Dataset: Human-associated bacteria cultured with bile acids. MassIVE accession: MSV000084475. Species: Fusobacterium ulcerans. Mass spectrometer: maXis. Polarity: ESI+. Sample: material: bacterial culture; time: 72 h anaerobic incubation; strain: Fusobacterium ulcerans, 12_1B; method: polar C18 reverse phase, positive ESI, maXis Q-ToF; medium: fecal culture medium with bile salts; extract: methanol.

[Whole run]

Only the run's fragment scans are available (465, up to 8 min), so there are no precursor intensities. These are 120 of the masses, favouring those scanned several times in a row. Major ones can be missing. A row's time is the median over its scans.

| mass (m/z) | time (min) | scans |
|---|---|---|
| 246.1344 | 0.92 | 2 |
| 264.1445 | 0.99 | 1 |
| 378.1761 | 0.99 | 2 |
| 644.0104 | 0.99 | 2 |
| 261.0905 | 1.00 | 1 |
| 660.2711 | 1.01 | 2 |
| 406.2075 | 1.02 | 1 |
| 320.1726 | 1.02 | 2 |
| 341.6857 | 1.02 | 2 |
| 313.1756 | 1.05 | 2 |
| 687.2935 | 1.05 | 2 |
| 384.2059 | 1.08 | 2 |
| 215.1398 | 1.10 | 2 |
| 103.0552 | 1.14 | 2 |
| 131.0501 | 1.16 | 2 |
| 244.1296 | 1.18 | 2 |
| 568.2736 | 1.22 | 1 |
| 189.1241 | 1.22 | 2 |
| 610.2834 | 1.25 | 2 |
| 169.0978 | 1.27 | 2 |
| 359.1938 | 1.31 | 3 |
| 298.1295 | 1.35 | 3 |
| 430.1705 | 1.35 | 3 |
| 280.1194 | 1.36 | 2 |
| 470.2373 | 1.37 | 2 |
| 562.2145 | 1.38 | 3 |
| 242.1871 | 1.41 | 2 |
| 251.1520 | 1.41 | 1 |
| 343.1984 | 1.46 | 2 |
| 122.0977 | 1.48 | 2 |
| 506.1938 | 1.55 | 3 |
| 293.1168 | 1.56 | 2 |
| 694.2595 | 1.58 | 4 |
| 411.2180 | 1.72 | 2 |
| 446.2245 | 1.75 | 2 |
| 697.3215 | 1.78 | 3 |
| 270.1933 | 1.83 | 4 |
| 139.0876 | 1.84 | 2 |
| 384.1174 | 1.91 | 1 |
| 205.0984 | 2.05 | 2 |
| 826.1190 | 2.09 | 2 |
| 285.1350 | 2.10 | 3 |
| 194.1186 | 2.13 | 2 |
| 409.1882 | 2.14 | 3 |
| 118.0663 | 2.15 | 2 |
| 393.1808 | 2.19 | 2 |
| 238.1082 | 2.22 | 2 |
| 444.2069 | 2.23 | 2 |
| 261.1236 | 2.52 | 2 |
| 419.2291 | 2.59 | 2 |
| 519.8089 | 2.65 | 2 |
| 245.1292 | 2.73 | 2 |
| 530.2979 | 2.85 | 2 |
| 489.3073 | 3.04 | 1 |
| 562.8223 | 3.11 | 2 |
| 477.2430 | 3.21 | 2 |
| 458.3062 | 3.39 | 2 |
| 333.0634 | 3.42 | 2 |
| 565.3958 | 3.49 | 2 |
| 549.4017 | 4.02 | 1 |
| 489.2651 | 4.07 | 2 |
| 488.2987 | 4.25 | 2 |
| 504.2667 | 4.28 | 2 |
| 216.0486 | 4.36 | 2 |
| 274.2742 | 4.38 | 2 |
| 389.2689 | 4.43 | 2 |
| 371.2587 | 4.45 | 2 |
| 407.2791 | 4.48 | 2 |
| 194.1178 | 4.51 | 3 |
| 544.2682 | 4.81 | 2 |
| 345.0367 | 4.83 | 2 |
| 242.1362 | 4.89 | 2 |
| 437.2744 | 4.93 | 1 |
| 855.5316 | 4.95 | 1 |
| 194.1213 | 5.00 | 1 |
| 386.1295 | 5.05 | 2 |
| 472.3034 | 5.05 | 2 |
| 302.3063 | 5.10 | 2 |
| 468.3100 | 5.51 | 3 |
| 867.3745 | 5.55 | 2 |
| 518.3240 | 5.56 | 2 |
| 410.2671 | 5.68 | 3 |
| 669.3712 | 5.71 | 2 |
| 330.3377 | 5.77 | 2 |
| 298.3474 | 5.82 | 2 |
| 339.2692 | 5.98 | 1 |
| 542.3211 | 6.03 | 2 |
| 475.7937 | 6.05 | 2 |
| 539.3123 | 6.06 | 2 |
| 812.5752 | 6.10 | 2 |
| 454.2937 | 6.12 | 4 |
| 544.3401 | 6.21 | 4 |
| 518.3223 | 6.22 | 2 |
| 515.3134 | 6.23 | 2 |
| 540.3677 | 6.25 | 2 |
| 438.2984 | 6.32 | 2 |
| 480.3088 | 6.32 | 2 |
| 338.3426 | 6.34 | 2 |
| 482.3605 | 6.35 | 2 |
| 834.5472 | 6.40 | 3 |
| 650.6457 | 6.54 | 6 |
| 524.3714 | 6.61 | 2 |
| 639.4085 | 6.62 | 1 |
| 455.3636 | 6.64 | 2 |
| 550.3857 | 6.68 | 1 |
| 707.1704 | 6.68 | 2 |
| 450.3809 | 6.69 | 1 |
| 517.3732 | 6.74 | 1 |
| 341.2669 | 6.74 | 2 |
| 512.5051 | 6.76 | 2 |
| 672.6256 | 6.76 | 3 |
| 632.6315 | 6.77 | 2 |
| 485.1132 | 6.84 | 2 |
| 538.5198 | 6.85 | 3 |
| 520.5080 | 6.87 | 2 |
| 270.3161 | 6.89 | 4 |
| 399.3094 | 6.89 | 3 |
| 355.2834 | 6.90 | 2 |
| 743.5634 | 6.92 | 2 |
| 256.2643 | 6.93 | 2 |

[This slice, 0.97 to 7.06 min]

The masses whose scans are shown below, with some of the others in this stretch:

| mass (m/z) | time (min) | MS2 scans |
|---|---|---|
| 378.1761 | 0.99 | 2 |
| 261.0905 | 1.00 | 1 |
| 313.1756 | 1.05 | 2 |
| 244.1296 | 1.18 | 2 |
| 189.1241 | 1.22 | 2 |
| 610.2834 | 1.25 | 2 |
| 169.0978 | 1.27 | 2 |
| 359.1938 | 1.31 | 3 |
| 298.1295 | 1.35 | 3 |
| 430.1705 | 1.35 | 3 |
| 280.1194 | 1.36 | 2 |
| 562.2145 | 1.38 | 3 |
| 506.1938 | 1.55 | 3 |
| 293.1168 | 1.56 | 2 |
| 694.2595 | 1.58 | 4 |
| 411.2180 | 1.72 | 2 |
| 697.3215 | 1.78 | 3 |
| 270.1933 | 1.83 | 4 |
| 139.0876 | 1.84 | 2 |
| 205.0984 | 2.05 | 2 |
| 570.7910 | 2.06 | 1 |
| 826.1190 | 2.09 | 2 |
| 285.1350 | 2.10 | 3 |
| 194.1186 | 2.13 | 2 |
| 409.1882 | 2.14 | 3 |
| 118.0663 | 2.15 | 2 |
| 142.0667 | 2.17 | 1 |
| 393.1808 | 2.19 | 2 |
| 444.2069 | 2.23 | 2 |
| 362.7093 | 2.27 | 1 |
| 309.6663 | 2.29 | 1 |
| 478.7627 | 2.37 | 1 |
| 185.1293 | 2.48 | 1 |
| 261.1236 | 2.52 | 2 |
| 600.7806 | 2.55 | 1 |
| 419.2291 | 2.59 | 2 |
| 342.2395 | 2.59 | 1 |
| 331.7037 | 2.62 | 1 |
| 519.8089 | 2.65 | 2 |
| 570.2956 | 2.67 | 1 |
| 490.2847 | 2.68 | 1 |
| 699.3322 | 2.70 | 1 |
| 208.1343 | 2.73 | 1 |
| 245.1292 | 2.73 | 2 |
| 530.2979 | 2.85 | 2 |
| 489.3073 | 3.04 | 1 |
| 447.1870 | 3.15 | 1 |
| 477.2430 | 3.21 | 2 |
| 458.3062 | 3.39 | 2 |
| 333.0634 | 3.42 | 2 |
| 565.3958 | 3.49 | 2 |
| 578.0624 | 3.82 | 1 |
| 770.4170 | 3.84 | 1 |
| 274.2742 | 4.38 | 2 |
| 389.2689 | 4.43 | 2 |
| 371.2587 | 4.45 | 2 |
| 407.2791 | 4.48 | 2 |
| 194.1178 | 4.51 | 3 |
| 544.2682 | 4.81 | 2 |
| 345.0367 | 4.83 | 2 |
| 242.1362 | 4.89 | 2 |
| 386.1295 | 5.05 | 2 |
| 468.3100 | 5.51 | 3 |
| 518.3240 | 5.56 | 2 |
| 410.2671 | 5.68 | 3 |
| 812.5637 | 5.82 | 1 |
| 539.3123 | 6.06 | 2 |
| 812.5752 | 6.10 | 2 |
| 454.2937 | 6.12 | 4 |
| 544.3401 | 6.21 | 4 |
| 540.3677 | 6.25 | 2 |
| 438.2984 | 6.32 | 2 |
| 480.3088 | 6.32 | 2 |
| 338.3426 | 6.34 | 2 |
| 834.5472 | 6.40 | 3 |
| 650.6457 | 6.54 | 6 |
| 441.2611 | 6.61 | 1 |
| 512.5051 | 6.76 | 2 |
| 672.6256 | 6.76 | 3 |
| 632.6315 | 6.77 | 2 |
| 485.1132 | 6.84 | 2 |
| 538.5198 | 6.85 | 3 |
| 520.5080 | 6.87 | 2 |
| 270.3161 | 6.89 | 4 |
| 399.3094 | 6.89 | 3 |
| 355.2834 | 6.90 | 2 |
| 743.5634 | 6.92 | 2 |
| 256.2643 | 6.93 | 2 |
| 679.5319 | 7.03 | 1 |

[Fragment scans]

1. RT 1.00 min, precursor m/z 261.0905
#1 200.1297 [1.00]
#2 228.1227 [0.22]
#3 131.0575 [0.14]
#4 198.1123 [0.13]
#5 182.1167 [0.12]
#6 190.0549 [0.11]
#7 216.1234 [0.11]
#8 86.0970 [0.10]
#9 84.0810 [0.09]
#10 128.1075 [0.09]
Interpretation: Ion formula probably C10H17N2O4S+. This ion alone may not settle the call. Some main peaks are unassigned, so the spectrum may be mixed.

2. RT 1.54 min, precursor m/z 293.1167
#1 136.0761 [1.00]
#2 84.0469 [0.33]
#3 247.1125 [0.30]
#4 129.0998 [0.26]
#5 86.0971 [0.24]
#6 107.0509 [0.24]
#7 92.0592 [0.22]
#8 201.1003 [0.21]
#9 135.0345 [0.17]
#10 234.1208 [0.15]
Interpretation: Losses from the precursor: CH2O2 to 247.1125. By mass alone: 86.0971 C5H12N+.

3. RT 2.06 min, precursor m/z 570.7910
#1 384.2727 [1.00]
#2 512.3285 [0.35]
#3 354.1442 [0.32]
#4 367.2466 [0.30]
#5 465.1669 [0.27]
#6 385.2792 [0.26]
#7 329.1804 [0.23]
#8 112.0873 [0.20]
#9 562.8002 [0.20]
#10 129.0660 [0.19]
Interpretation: By mass alone: 129.0660 C5H9N2O2+, 112.0873 C5H10N3+.

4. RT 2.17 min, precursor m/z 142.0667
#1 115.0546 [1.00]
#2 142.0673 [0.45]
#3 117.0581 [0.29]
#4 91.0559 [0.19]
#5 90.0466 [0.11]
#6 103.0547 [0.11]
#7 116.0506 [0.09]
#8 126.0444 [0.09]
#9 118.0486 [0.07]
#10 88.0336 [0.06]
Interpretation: Ion formula C10H8N+; adduct and structure open.
Fragment ions: m/z 90.0466 C7H6+•; m/z 103.0547 C8H7+ loss of C2HN; m/z 115.0546 C9H7+ loss of HCN; m/z 116.0506 C8H6N+ loss of C2H2; m/z 142.0673 C10H8N+ (precursor)

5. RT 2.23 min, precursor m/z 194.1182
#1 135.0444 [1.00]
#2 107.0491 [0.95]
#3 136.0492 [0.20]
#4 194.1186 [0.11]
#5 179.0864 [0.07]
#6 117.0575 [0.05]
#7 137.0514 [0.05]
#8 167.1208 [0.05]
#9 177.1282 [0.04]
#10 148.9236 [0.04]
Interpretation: Ion formula C11H16NO2+; adduct and structure open. This scan alone may not settle the call.
Fragment ions: m/z 107.0491 C7H7O+ loss of C4H9NO; m/z 135.0444 C8H7O2+ loss of C3H9N; m/z 194.1186 C11H16NO2+ (precursor)

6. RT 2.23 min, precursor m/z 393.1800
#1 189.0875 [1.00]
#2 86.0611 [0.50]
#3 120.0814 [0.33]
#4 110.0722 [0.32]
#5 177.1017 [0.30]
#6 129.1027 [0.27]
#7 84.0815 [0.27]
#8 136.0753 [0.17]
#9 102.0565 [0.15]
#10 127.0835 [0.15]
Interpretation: Ion formula probably C21H26N2NaO4+. This scan alone may not settle the call.
Fragment ions: m/z 84.0815 C5H10N+; m/z 86.0611 C4H8NO+; m/z 102.0565 C4H8NO2+; m/z 120.0814 C8H10N+; m/z 129.1027 C6H13N2O+; m/z 177.1017 C8H14N2NaO+; m/z 189.0875 C7H13N2O4+

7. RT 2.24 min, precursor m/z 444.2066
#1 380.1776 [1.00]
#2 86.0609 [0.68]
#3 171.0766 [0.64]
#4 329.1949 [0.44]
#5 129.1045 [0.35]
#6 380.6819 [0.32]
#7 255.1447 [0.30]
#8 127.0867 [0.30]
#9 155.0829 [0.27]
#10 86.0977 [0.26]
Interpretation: By mass alone: 171.0766 C7H11N2O3+, 86.0977 C5H12N+, 86.0609 C4H8NO+.

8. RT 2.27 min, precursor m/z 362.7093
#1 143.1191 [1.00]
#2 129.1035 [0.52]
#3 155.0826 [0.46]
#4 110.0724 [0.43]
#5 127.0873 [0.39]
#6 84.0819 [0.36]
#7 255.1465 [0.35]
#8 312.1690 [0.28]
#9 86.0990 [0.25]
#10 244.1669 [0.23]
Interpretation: By mass alone: 143.1191 C7H15N2O+, 129.1035 C6H13N2O+, 84.0819 C5H10N+.

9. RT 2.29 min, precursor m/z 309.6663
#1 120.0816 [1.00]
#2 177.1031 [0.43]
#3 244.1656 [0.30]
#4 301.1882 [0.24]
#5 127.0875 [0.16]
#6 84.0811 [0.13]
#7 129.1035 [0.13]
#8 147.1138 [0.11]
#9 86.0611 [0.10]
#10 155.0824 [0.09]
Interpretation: By mass alone: 86.0611 C4H8NO+, 84.0811 C5H10N+.

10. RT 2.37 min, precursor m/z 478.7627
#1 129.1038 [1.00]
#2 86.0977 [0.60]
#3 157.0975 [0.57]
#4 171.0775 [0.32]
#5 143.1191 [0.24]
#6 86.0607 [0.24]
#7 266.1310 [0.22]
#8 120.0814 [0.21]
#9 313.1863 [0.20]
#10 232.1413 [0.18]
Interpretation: By mass alone: 143.1191 C7H15N2O+, 129.1038 C6H13N2O+, 120.0814 C8H10N+, 86.0977 C5H12N+, 86.0607 C4H8NO+.

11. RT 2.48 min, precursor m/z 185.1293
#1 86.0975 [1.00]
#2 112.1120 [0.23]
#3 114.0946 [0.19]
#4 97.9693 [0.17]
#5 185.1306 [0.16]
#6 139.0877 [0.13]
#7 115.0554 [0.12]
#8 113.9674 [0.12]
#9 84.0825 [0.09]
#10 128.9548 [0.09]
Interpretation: Ion formula probably C9H17N2O2+. Likely class: Carboxylic acids and derivatives.
Fragment ions: m/z 86.0975 C5H12N+ loss of C4H5NO2; m/z 112.1120 C7H14N+ loss of C2H3NO2; m/z 139.0877 C7H11N2O+ loss of C2H6O; m/z 185.1306 C9H17N2O2+ (precursor)

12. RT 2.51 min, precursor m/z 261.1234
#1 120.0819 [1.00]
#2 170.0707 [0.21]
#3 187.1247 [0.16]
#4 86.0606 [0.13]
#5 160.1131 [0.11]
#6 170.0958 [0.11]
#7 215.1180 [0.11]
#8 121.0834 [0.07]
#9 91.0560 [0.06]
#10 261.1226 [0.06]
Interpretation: Tentatively cyclo(Phe-4-Hyp), O=C1C(Cc2ccccc2)N=C(O)C2CC(O)CN12 (C14H16N2O3, [M+H]+).
Fragment ions: m/z 86.0606 C4H8NO+ loss of C10H9NO2; m/z 120.0819 C8H10N+ loss of C6H7NO3; m/z 160.1131 C11H14N+ loss of C3H3NO3; m/z 187.1247 C12H15N2+ loss of C2H2O3; m/z 215.1180 C13H15N2O+ loss of CH2O2; m/z 261.1226 C14H17N2O3+ (precursor)
Possible structures for C14H16N2O3 [M+H]+ (probability): cyclo(Phe-4-Hyp), O=C1C(Cc2ccccc2)N=C(O)C2CC(O)CN12 (0.54); cyclo(-L-Phe-D-6-Hyp), O=C1C(Cc2ccccc2)N=C(O)C2(O)CCCN12 (0.12); 3S-hydroxylcyclo(S-Pro-S-Phe), O=C1NC(Cc2ccccc2)C(=O)N2C(O)CCC12 (0.07); O=C1NC(Cc2ccccc2)C(=O)N2CCC(O)C12 (0.04); none of these (0.23)

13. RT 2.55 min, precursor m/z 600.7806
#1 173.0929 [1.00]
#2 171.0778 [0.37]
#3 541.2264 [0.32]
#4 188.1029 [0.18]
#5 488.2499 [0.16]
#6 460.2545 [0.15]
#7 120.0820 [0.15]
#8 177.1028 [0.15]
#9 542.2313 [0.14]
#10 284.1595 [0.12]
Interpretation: By mass alone: 173.0929 C7H13N2O3+, 120.0820 C8H10N+.

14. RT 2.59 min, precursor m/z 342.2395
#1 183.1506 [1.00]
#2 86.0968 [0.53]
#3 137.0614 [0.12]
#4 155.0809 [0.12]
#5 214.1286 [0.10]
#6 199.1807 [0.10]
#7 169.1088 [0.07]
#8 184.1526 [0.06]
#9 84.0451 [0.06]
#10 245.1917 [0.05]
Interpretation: C17H32N3O4+; most likely C17H31N3O4 as [M+H]+. No structure assigned.
Fragment ions: m/z 84.0451 C4H6NO+; m/z 86.0968 C5H12N+; m/z 137.0614 C8H9O2+; m/z 183.1506 C10H19N2O+ loss of C7H13NO3; m/z 199.1807 C11H23N2O+ loss of C6H9NO3
Possible structures for C17H31N3O4 [M+H]+ (probability): Pro-Ile-Ile, CCC(C)C(NC(=O)C(NC(=O)C1CCCN1)C(C)CC)C(=O)O (0.37); Pro-Leu-Ile, CCC(C)C(NC(=O)C(CC(C)C)NC(=O)C1CCCN1)C(=O)O (0.09); none of these (0.54)

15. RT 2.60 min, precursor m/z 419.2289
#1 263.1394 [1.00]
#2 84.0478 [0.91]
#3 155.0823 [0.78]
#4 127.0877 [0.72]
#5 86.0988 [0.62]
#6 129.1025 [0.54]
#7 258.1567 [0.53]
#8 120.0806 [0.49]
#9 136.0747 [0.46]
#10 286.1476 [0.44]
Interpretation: Ion formula probably C21H31N4O5+.
Fragment ions: m/z 120.0806 C8H10N+; m/z 127.0877 C6H11N2O+; m/z 129.1025 C6H13N2O+; m/z 155.0823 C7H11N2O2+; m/z 263.1394 C14H19N2O3+ loss of C7H12N2O2; m/z 286.1476 C20H18N2+•

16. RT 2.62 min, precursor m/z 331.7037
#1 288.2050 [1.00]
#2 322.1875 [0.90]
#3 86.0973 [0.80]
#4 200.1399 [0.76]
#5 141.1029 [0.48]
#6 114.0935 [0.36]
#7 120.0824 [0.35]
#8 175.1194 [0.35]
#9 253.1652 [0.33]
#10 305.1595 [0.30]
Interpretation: By mass alone: 120.0824 C8H10N+, 86.0973 C5H12N+.

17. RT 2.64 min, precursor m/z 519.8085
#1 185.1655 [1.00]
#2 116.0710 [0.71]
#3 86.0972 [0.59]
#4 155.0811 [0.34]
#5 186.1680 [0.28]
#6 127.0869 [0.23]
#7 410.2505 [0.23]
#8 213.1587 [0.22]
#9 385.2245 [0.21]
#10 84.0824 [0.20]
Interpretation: By mass alone: 116.0710 C5H10NO2+, 86.0972 C5H12N+.

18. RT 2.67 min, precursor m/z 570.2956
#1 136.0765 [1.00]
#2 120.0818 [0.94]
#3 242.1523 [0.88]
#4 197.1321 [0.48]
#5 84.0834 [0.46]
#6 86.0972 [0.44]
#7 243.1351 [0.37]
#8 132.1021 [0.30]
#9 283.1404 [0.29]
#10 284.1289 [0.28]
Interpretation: By mass alone: 120.0818 C8H10N+, 86.0972 C5H12N+.

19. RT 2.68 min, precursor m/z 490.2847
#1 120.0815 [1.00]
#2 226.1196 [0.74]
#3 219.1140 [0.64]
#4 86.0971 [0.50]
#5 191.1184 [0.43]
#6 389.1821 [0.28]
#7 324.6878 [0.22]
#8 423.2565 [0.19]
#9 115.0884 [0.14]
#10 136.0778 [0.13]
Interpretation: By mass alone: 120.0815 C8H10N+, 86.0971 C5H12N+.

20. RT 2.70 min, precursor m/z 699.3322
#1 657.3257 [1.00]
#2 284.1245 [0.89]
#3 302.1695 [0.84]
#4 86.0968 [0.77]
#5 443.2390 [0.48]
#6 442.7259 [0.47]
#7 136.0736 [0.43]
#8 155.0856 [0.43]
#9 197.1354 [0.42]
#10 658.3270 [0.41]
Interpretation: Losses from the precursor: C2H2O to 657.3257. By mass alone: 155.0856 C12H11+, 86.0968 C5H12N+.

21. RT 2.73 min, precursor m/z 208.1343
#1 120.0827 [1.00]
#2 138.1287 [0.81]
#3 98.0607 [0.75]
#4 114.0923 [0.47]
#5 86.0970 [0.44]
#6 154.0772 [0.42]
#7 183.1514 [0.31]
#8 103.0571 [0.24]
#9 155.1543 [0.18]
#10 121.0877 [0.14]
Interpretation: Ion formula C12H18NO2+; adduct and structure open. This scan alone may not settle the call.
Fragment ions: m/z 86.0970 C5H12N+ loss of C7H6O2; m/z 98.0607 C5H8NO+ loss of C7H10O; m/z 114.0923 C6H12NO+ loss of C6H6O; m/z 138.1287 C9H16N+ loss of C3H2O2

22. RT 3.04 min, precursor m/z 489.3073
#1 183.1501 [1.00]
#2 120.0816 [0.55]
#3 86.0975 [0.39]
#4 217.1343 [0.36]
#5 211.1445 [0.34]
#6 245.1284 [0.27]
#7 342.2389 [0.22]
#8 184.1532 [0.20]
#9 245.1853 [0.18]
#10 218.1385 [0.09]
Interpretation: C26H41N4O5+; most likely C26H40N4O5 as [M+H]+. No structure assigned.
Fragment ions: m/z 86.0975 C5H12N+; m/z 120.0816 C8H10N+; m/z 183.1501 C10H19N2O+; m/z 211.1445 C11H19N2O2+; m/z 217.1343 C13H17N2O+; m/z 245.1284 C14H17N2O2+; m/z 342.2389 C17H32N3O4+ loss of C9H9NO

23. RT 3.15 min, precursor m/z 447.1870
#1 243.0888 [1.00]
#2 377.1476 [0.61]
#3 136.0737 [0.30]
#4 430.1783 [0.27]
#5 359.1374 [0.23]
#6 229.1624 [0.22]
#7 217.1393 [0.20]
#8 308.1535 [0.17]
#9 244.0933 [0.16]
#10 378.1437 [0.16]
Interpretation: Tentatively CCCC(=O)OCC(O)C(O)C(O)Cn1c2nc(=O)[nH]c(=O)c-2nc2cc(C)c(C)cc21 (C21H26N4O7, [M+H]+).
Fragment ions: m/z 308.1535 C19H20N2O2+•; m/z 359.1374 C17H19N4O5+ loss of C4H8O2; m/z 377.1476 C17H21N4O6+ loss of C4H6O; m/z 378.1437 C18H22N2O7+•
Possible structures for C21H26N4O7 [M+H]+ (probability): CCCC(=O)OCC(O)C(O)C(O)Cn1c2nc(=O)[nH]c(=O)c-2nc2cc(C)c(C)cc21 (0.67); none of these (0.33)

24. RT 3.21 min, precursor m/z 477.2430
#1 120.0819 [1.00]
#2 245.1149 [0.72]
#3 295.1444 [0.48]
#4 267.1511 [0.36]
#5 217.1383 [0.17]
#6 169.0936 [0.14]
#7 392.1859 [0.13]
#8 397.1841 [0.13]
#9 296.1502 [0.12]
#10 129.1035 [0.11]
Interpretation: By mass alone: 129.1035 C6H13N2O+, 120.0819 C8H10N+.

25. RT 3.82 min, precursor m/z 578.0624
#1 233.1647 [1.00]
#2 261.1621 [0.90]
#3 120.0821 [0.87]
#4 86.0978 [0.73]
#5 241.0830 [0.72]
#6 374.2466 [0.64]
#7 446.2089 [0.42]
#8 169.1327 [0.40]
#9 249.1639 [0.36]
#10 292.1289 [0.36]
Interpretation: By mass alone: 120.0821 C8H10N+, 86.0978 C5H12N+.

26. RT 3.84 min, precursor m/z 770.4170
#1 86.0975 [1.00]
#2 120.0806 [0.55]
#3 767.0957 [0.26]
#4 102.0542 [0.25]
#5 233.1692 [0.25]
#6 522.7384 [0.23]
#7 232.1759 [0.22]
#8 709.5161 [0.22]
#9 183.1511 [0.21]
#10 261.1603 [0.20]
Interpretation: By mass alone: 120.0806 C8H10N+, 86.0975 C5H12N+.

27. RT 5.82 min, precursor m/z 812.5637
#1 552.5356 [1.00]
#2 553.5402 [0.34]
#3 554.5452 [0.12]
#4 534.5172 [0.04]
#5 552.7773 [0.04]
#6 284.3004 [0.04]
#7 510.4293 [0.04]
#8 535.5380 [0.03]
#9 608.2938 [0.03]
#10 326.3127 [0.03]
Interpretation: C41H83NO12P+; most likely C41H82NO12P as [M+H]+. No structure assigned.
Fragment ions: m/z 552.5356 C35H70NO3+

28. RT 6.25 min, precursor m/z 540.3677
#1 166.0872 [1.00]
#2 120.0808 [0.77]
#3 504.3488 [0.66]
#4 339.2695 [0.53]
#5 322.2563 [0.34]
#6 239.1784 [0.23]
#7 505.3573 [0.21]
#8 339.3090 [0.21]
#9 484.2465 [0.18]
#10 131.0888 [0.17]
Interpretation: Ion formula C33H50NO5+; adduct and structure open.
Fragment ions: m/z 120.0808 C8H10N+; m/z 166.0872 C9H12NO2+; m/z 322.2563 C23H32N+; m/z 339.2695 C24H35O+; m/z 504.3488 C33H46NO3+ loss of 2 H2O; m/z 505.3573 C33H47NO3+•
Possible structures for C33H49NO5 [M+H]+ (probability): Phenylalanine conjugated chenodeoxycholic acid, CC(CCC(=O)NC(Cc1ccccc1)C(=O)O)C1CCC2C3C(O)CC4CC(O)CCC4(C)C3CCC12C (0.16); Phe-DCA, CC(CCC(=O)NC(Cc1ccccc1)C(=O)O)C1CCC2C3CCC4CC(O)CCC4(C)C3CC(O)C12C (0.05); COC(=O)C(NC(=O)CCC(C)C1CCC2C3CCC4CC(O)CCC4(C)C3CC(O)C12C)c1ccccc1 (0.04); none of these (0.75)

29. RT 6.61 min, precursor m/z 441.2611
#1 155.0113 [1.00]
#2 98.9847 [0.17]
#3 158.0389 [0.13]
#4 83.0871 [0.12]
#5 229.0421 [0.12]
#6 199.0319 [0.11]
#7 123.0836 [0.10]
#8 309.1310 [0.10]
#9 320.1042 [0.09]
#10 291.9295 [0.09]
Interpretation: Ion formula probably C20H42O8P+. Likely class: Glycerophospholipids.
Fragment ions: m/z 98.9847 H4O4P+; m/z 155.0113 C3H8O5P+
Possible structures for C20H41O8P [M+H]+ (probability): CCCCCCCCCCCCCC(=O)OCC(O)COP(=O)(O)OCC(C)O (0.23); CCCCCCCCCCCCCCCC(=O)OC(COCO)COP(=O)(O)O (0.11); [(2R)-2-hydroperoxy-3-phosphonooxypropyl] heptadecanoate, CCCCCCCCCCCCCCCCC(=O)OCC(COP(=O)(O)O)OO (0.04); none of these (0.62)

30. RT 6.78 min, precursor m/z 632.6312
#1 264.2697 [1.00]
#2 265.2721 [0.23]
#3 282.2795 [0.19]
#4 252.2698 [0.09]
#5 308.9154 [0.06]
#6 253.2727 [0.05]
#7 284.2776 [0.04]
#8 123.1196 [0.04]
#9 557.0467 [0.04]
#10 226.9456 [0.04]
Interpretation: ceramide; Cer 18:1;O2/24:0; C42H83NO3; [M+H-H2O]+.
Fragment ions: m/z 252.2698 C17H34N+; m/z 264.2697 C18H34N+; m/z 282.2795 C18H36NO+

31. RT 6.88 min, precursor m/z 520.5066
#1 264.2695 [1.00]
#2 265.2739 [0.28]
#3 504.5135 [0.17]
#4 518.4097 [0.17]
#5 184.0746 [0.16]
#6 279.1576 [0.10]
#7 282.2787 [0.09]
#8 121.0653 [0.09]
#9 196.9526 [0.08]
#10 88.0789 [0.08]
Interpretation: Ion formula probably C34H66NO2+.
Fragment ions: m/z 121.0653 C8H9O+; m/z 264.2695 C18H34N+

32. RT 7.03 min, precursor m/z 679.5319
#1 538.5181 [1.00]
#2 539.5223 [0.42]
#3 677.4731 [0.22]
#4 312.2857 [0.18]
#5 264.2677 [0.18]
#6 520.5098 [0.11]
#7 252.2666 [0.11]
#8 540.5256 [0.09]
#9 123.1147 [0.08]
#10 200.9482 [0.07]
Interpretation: Losses from the precursor: C2H8NO4P to 538.5181.

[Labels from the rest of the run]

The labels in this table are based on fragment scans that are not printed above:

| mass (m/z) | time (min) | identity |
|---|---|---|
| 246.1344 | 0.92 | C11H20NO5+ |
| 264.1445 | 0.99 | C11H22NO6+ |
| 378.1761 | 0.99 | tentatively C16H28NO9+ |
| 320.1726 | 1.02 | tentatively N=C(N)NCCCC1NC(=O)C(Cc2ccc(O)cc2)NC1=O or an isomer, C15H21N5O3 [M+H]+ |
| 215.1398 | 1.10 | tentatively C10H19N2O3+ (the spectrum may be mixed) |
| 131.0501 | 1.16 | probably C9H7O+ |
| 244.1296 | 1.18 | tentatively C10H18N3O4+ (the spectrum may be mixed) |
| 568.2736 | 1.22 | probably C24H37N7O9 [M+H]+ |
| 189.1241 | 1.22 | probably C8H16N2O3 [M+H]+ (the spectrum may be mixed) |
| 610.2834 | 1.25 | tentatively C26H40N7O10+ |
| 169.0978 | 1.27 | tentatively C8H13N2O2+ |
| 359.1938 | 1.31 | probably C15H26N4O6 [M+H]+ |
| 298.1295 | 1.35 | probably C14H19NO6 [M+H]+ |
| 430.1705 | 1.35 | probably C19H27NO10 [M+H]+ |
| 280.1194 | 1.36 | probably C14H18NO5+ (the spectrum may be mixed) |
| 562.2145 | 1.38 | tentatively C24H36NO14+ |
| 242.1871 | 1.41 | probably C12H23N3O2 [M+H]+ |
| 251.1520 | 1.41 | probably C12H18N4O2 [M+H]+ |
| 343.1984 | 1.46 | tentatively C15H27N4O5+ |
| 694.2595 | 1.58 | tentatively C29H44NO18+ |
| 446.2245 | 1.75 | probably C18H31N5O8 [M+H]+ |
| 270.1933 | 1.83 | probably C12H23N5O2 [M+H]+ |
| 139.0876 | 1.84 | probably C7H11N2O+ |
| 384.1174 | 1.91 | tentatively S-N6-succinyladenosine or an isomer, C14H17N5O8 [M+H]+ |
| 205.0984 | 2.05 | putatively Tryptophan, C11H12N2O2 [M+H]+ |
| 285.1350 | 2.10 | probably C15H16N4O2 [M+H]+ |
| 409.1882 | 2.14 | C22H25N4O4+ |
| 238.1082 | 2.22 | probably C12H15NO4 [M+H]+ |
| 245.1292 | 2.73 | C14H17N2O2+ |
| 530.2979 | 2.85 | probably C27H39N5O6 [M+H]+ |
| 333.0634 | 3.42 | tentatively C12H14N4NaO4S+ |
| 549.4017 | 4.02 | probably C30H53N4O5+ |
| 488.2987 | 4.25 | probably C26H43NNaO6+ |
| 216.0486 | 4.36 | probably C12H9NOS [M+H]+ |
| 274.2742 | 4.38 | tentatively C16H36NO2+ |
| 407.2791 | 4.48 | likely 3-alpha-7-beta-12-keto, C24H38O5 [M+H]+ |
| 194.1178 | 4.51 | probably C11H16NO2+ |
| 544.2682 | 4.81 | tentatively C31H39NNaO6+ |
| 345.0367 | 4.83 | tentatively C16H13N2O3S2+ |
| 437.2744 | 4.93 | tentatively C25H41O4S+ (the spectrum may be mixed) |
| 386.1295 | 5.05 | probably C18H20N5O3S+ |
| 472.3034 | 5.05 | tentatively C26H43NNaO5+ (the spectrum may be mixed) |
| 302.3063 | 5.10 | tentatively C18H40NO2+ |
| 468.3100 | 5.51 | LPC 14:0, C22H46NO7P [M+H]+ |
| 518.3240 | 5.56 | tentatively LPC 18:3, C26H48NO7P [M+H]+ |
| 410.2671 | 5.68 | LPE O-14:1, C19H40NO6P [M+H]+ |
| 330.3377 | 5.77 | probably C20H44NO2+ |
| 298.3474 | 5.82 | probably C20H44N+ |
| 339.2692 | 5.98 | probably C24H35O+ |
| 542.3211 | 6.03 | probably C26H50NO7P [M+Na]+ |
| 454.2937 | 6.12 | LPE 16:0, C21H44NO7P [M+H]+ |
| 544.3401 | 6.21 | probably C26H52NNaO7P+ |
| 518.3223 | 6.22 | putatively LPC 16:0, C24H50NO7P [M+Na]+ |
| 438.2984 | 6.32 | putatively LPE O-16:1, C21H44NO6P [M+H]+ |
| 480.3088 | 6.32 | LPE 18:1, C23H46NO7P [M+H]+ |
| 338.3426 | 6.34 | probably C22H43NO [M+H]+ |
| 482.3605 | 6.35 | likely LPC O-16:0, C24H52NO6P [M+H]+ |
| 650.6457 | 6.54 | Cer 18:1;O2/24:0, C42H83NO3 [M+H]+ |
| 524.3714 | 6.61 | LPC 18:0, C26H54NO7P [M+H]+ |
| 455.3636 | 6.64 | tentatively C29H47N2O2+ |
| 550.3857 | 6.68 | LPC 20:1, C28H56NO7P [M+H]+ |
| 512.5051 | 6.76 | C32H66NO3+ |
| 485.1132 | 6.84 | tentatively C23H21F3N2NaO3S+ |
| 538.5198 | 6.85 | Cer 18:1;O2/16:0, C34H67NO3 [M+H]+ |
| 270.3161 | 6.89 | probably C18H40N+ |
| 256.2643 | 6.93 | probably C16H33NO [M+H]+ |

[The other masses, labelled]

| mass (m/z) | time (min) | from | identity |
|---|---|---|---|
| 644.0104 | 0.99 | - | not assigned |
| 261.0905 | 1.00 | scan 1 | tentatively C10H17N2O4S+ (the spectrum may be mixed) |
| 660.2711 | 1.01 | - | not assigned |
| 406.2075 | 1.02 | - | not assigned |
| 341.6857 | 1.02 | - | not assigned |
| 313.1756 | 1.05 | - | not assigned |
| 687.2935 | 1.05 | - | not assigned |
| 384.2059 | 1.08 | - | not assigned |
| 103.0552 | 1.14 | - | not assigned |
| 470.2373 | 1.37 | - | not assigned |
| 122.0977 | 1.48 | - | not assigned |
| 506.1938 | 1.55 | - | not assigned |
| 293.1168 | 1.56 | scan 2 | not assigned |
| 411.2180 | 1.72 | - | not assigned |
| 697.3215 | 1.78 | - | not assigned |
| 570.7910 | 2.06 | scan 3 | not assigned |
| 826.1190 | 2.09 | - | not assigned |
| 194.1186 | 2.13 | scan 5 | probably C11H16NO2+ |
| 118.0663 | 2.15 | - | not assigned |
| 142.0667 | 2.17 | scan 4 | C10H8N+ |
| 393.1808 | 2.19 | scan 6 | tentatively C21H26N2NaO4+ |
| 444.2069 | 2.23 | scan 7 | not assigned |
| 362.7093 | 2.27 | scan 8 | not assigned |
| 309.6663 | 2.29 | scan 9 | not assigned |
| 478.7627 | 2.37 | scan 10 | not assigned |
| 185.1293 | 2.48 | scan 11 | tentatively C9H17N2O2+ |
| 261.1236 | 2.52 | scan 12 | tentatively cyclo(Phe-4-Hyp), C14H16N2O3 [M+H]+ |
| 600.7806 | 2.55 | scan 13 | not assigned |
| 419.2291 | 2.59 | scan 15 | tentatively C21H31N4O5+ |
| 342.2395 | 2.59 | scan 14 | probably C17H31N3O4 [M+H]+ |
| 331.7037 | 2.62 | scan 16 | not assigned |
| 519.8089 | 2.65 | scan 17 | not assigned |
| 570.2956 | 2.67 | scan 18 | not assigned |
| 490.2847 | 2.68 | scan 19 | not assigned |
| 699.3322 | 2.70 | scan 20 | not assigned |
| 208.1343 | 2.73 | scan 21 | probably C12H18NO2+ |
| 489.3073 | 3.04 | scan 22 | probably C26H40N4O5 [M+H]+ |
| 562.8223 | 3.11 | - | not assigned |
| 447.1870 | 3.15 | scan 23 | tentatively CCCC(=O)OCC(O)C(O)C(O)Cn1c2nc(=O)[nH]c(=O)c-2nc2cc(C)c(C)cc21, C21H26N4O7 [M+H]+ |
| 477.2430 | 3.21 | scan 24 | not assigned |
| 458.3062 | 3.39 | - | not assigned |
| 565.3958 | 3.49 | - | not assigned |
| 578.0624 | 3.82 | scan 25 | not assigned |
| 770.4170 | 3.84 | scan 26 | not assigned |
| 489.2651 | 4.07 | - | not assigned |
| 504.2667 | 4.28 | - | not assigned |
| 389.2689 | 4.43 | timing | probably [M+H-H2O]+ of the molecule that gives 407.2791 (likely 3-alpha-7-beta-12-keto) |
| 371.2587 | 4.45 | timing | probably [M+H-2H2O]+ of the molecule that gives 407.2791 (likely 3-alpha-7-beta-12-keto) |
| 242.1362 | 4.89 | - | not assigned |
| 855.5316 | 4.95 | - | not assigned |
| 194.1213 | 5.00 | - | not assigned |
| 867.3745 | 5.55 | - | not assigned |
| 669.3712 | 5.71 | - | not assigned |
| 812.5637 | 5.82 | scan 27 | probably C41H82NO12P [M+H]+ |
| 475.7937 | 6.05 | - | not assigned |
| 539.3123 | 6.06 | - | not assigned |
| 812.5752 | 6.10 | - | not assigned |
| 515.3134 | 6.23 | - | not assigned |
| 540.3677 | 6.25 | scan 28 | C33H50NO5+ |
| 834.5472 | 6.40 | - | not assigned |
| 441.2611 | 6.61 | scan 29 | tentatively C20H42O8P+ |
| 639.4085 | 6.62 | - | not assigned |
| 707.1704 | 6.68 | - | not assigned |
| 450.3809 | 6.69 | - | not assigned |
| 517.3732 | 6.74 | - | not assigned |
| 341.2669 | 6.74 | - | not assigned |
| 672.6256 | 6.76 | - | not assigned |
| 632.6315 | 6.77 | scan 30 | Cer 18:1;O2/24:0, C42H83NO3 [M+H-H2O]+ |
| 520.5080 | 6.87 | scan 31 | tentatively C34H66NO2+ |
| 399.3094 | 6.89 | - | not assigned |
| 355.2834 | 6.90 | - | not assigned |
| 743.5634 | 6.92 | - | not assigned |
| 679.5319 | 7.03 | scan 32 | not assigned |

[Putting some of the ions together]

- At 4.48 min, 3 masses probably come from one molecule, likely 3-alpha-7-beta-12-keto (C24H38O5): 407.2791 [M+H]+, 389.2689 [M+H-H2O]+ and 371.2587 [M+H-2H2O]+.